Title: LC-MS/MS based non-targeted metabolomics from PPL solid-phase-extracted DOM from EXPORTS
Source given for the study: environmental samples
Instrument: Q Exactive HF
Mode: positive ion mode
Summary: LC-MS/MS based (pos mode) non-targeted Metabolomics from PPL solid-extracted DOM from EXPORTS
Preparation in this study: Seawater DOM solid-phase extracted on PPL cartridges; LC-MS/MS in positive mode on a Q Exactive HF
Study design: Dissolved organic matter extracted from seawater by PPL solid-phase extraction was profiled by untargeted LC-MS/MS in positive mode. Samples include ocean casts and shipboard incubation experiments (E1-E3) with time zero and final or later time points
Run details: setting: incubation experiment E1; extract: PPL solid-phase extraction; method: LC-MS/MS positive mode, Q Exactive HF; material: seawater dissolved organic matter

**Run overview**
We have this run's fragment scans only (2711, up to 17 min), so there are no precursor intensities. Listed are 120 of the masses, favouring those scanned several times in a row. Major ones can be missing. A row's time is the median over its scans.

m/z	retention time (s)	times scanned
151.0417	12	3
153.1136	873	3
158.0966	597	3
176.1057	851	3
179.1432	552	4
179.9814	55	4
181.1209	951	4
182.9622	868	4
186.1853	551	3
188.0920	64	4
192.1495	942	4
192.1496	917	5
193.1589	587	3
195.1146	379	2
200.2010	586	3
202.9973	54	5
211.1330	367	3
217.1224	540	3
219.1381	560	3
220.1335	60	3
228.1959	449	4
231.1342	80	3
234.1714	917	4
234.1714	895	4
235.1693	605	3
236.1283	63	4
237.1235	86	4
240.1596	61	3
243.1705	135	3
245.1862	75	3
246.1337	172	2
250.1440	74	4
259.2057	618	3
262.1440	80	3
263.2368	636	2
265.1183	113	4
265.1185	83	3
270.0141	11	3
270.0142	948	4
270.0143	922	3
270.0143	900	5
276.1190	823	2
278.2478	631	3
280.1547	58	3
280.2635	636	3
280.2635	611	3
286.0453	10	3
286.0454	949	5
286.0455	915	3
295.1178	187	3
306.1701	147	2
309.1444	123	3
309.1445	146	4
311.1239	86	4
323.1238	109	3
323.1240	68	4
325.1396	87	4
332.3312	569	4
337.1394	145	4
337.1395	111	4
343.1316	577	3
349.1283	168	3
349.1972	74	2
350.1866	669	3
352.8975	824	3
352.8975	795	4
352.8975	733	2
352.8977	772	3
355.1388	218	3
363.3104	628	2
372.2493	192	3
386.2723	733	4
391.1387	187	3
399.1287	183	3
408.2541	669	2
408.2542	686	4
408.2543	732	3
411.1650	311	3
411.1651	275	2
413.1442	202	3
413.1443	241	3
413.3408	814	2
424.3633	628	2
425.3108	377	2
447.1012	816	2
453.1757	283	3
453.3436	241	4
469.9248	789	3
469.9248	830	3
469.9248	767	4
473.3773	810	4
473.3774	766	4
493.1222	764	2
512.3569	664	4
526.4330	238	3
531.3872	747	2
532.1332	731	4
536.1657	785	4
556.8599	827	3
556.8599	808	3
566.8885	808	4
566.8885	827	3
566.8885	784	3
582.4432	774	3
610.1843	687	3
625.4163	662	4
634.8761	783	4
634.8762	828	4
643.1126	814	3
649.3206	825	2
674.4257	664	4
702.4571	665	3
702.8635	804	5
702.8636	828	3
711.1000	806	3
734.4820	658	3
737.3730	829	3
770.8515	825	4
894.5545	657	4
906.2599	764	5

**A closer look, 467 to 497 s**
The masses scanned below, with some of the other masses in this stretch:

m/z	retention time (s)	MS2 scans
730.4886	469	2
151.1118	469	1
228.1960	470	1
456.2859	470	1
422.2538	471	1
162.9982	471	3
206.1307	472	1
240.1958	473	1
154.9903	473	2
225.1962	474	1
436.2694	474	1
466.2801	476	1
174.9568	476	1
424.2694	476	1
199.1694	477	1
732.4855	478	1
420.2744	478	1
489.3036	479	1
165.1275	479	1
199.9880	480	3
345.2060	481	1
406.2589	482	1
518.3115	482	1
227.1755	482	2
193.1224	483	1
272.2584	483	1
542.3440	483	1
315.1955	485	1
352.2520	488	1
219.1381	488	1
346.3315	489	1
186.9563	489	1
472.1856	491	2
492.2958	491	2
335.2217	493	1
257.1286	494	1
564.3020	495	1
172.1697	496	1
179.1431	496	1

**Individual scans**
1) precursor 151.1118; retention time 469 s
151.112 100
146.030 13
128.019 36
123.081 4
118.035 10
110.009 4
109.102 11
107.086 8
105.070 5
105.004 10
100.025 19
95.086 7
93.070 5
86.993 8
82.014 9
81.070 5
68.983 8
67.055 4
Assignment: Assigned product ions: 109.102 C8H13+, 107.086 C8H11+, 105.070 C8H9+, 95.086 C7H11+, 93.070 C7H9+, 81.070 C6H9+. Composition C10H15O+; not identified further.

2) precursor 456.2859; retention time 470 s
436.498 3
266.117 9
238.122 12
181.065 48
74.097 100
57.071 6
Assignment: Fragments with one fitting formula: 74.097 C4H12N+, 57.071 C4H9+.

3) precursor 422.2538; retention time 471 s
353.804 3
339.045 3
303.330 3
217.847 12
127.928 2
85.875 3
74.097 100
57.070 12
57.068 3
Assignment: Peaks explained: 74.097 C4H12N+, 57.070 C4H9+. Best ion formula, uncertain: C23H36NO6+. (p = 0.84)

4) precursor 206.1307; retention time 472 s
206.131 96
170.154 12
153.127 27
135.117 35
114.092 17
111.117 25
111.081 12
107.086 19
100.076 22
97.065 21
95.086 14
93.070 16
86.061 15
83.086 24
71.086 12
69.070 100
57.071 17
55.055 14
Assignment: Precursor loses HCl to 170.154. Fragments with one fitting formula: 153.127 C10H17O+, 135.117 C10H15+, 111.117 C8H15+, 83.086 C6H11+, 69.070 C5H9+.

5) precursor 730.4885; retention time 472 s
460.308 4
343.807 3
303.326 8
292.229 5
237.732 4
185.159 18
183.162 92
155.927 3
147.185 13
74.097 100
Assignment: Formula candidates: C42H68NO9+ 0.43. Fragments with one fitting formula: 74.097 C4H12N+.

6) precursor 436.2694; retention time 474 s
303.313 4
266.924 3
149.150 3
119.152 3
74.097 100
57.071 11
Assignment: Best ion formula, uncertain: C24H38NO6+. Another ion of the same compound would help confirm this. (p = 0.65)

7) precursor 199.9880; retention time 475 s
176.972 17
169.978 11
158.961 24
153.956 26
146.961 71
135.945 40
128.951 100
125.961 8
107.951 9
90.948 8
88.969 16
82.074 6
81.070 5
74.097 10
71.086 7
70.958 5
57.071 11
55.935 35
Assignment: Reads as inorganic or metal-containing ion. (p = 0.80)

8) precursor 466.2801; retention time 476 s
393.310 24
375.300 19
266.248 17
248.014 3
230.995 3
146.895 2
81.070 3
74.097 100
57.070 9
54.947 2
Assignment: Fragments with one fitting formula: 74.097 C4H12N+, 57.070 C4H9+.

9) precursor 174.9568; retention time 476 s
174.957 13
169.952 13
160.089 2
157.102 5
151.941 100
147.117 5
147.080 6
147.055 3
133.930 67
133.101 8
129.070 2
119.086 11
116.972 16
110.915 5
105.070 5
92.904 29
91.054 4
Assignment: Reads as inorganic or metal-containing ion. (p = 0.80)

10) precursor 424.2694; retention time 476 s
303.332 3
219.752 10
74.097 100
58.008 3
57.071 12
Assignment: Formula candidates: C23H38NO6+ 0.39. Fragments with one fitting formula: 74.097 C4H12N+.

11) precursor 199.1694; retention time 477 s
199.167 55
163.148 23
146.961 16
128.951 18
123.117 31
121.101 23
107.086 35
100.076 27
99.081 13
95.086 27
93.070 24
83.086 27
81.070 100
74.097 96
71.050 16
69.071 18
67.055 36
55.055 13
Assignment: Precursor loses 2 H2O to 163.148. Fragments with one fitting formula: 123.117 C9H15+, 95.086 C7H11+, 83.086 C6H11+, 81.070 C6H9+, 67.055 C5H7+.

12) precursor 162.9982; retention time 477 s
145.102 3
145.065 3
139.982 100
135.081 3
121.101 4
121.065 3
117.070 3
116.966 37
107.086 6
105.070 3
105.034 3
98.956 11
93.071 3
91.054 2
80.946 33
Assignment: Reads as inorganic or metal-containing ion. A better scan would help confirm this. (p = 0.78)

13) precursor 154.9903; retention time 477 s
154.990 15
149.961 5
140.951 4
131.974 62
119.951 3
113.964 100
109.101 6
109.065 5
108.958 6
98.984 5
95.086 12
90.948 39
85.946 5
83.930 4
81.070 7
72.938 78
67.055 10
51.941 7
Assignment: Reads as inorganic or metal-containing ion. (p = 0.80)

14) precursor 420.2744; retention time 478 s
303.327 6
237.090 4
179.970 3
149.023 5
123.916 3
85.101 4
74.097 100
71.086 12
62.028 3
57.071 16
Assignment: Formula candidates: C24H38NO5+ 0.89. Assuming C24H38NO5+: assigned product ions: 74.097 C4H12N+, 71.086 C5H11+, 57.071 C4H9+.

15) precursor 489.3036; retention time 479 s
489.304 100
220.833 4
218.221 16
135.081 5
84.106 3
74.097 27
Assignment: Composition C23H46NaO9+; not identified further. Another ion of the same compound would help confirm this.

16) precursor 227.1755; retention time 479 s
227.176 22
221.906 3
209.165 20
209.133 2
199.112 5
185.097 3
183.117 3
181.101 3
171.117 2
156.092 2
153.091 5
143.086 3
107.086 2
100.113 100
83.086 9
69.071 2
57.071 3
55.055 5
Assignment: Assigned ions: 209.165 C12H21N2O+, 153.091 C9H13O2+, 100.113 C6H14N+, 83.086 C6H11+, 55.055 C4H7+. [M+H]+ of C12H22N2O2; best candidate, uncertain: 1,8-diazacyclotetradecane-2,7-dione, O=C1CCCCC(=O)NCCCCCCN1. (p = 0.61).
Possible structures for C12H22N2O2 [M+H]+ (probability): 1,8-diazacyclotetradecane-2,7-dione, O=C1CCCCC(=O)NCCCCCCN1 0.61 | none of these 0.39

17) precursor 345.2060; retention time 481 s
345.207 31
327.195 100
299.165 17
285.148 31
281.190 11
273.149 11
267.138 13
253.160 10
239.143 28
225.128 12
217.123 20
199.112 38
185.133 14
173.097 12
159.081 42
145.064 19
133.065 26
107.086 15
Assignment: Fragment formulas: 239.143 C17H19O+, 217.123 C14H17O2+, 199.112 C14H15O+, 159.081 C11H11O+, 145.064 C10H9O+, 133.065 C9H9O+. Ion C21H29O4+, likely [M+H]+ of C21H28O4; structure open. (p = 0.72).
Possible structures for C21H28O4 [M+H]+ (probability): Methyl 15-hydroxy-7-oxodehydroabietate, COC(=O)C1(C)CCCC2(C)c3ccc(C(C)(C)O)cc3C(=O)CC12 0.08 | CC(C)c1cc2c(cc1C(=O)O)C1(C)CCCC(C)(C(=O)O)C1CC2 0.07 | CC12CCC3c4ccc(O)cc4CCC3C1C(CCC(=O)O)CC2O 0.04 | CCC(C)(O)c1ccc2c(c1)C(=O)CC1C(C)(C(=O)O)CCCC21C (in silico) 0.03 | none of these 0.78

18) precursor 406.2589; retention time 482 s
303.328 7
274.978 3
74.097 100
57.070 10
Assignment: Assigned product ions: 74.097 C4H12N+, 57.070 C4H9+. Best ion formula, uncertain: C23H36NO5+. (p = 0.57)

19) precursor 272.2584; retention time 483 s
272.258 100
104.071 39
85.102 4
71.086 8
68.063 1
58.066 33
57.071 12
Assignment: Fragment formulas: 104.071 C4H10NO2+, 71.086 C5H11+, 58.066 C3H8N+, 57.071 C4H9+. Likely 2-(Dodecyldimethylammonio)acetate, CCCCCCCCCCCC[N+](C)(C)CC(=O)[O-] or a close isomer (C16H33NO2, [M+H]+). (p = 0.82) Class: Carboxylic acids and derivatives.

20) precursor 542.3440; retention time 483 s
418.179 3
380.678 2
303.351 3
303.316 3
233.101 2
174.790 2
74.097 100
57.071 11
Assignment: Formula candidates: C27H48N3O8+ 0.23. Fragments with one fitting formula: 74.097 C4H12N+, 57.071 C4H9+.

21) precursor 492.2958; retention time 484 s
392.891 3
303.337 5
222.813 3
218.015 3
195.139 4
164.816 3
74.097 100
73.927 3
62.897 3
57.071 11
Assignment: Formula candidates: C27H42NO7+ 0.66. Assuming C27H42NO7+: peaks explained: 74.097 C4H12N+, 57.071 C4H9+.

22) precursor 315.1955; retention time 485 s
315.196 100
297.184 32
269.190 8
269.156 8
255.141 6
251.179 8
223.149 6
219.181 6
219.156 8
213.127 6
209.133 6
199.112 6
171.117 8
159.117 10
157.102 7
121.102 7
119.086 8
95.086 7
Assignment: Peaks explained: 171.117 C13H15+, 159.117 C12H15+, 119.086 C9H11+, 95.086 C7H11+. Composition C20H27O3+; not identified further. (p = 0.99)

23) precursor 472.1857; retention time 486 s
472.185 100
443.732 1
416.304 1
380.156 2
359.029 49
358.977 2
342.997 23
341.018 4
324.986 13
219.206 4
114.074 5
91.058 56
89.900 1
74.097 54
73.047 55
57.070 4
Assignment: Reads as metal adduct ion. (p = 0.95)

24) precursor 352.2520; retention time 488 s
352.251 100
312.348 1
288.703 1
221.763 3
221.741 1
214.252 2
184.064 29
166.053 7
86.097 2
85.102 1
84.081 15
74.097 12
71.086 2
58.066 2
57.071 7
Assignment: Peaks explained: 184.064 C5H14NO4S+, 84.081 C5H10N+. Composition C17H38NO4S+; not identified further. (p = 0.99)

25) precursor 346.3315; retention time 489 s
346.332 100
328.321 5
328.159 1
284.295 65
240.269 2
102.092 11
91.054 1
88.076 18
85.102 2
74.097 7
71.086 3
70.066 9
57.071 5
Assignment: Assigned ions: 284.295 C18H38NO+, 102.092 C5H12NO+, 88.076 C4H10NO+, 74.097 C4H12N+, 70.066 C4H8N+, 57.071 C4H9+. [M+H]+ of C20H43NO3; a weak lead is 2-[2-(2-hydroxyethoxy)ethyl-tetradecylamino]ethanol, CCCCCCCCCCCCCCN(CCO)CCOCCO or something close to it. (p = 0.53)

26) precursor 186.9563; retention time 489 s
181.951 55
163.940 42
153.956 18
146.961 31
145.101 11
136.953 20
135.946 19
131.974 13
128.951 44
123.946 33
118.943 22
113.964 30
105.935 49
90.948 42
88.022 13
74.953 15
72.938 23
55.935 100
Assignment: Reads as inorganic or metal-containing ion. (p = 0.80)

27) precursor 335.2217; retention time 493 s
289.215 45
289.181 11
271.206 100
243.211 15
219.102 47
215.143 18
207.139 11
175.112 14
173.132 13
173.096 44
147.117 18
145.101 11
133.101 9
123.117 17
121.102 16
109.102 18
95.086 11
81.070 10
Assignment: Peaks explained: 219.102 C13H15O3+, 173.096 C12H13O+, 147.117 C11H15+. Ion C20H31O4+, likely [M+H]+ of C20H30O4; structure open. (p = 0.86)

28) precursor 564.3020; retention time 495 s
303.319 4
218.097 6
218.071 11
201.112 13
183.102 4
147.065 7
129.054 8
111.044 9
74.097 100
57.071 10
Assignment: Assigned ions: 201.112 C10H17O4+, 111.044 C6H7O2+, 57.071 C4H9+. Best ion formula, uncertain: C26H46NO12+. (p = 0.50)

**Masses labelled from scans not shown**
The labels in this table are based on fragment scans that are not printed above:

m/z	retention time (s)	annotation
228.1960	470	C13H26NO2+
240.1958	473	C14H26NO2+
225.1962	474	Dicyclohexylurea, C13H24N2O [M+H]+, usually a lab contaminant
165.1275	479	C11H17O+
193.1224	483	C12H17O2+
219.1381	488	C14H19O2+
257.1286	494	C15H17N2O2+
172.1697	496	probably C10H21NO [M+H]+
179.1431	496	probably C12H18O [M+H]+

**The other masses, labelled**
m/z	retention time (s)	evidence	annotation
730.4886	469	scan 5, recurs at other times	no label (perhaps background, or a peak's tail)
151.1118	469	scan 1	probably C10H15O+
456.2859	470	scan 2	no label
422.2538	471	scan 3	tentatively C23H36NO6+
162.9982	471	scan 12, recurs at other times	probably an inorganic or metal-containing ion (perhaps background, or a peak's tail)
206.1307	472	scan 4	no label
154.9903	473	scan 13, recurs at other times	probably an inorganic or metal-containing ion (perhaps background, or a peak's tail)
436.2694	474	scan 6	tentatively C24H38NO6+
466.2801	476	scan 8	no label
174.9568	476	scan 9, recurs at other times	probably an inorganic or metal-containing ion (perhaps background, or a peak's tail)
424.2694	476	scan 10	no label
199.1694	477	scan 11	no label
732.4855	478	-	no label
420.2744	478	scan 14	no label
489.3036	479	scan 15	probably C23H46NaO9+
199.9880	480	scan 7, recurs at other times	probably an inorganic or metal-containing ion (perhaps background, or a peak's tail)
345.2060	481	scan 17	probably C21H28O4 [M+H]+
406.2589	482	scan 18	tentatively C23H36NO5+
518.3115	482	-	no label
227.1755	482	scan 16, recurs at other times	tentatively 1,8-diazacyclotetradecane-2,7-dione, C12H22N2O2 [M+H]+, usually a lab contaminant (perhaps background, or a peak's tail)
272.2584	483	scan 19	likely 2-(Dodecyldimethylammonio)acetate or an isomer, C16H33NO2 [M+H]+, usually a lab contaminant
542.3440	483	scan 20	no label
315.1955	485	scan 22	C20H27O3+
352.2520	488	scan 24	C17H38NO4S+
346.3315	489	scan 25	tentatively 2-[2-(2-hydroxyethoxy)ethyl-tetradecylamino]ethanol or an isomer, C20H43NO3 [M+H]+, usually a lab contaminant
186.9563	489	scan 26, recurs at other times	probably an inorganic or metal-containing ion (perhaps background, or a peak's tail)
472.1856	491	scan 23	probably a metal adduct ion
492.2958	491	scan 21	no label
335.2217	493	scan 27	probably C20H30O4 [M+H]+
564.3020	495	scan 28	tentatively C26H46NO12+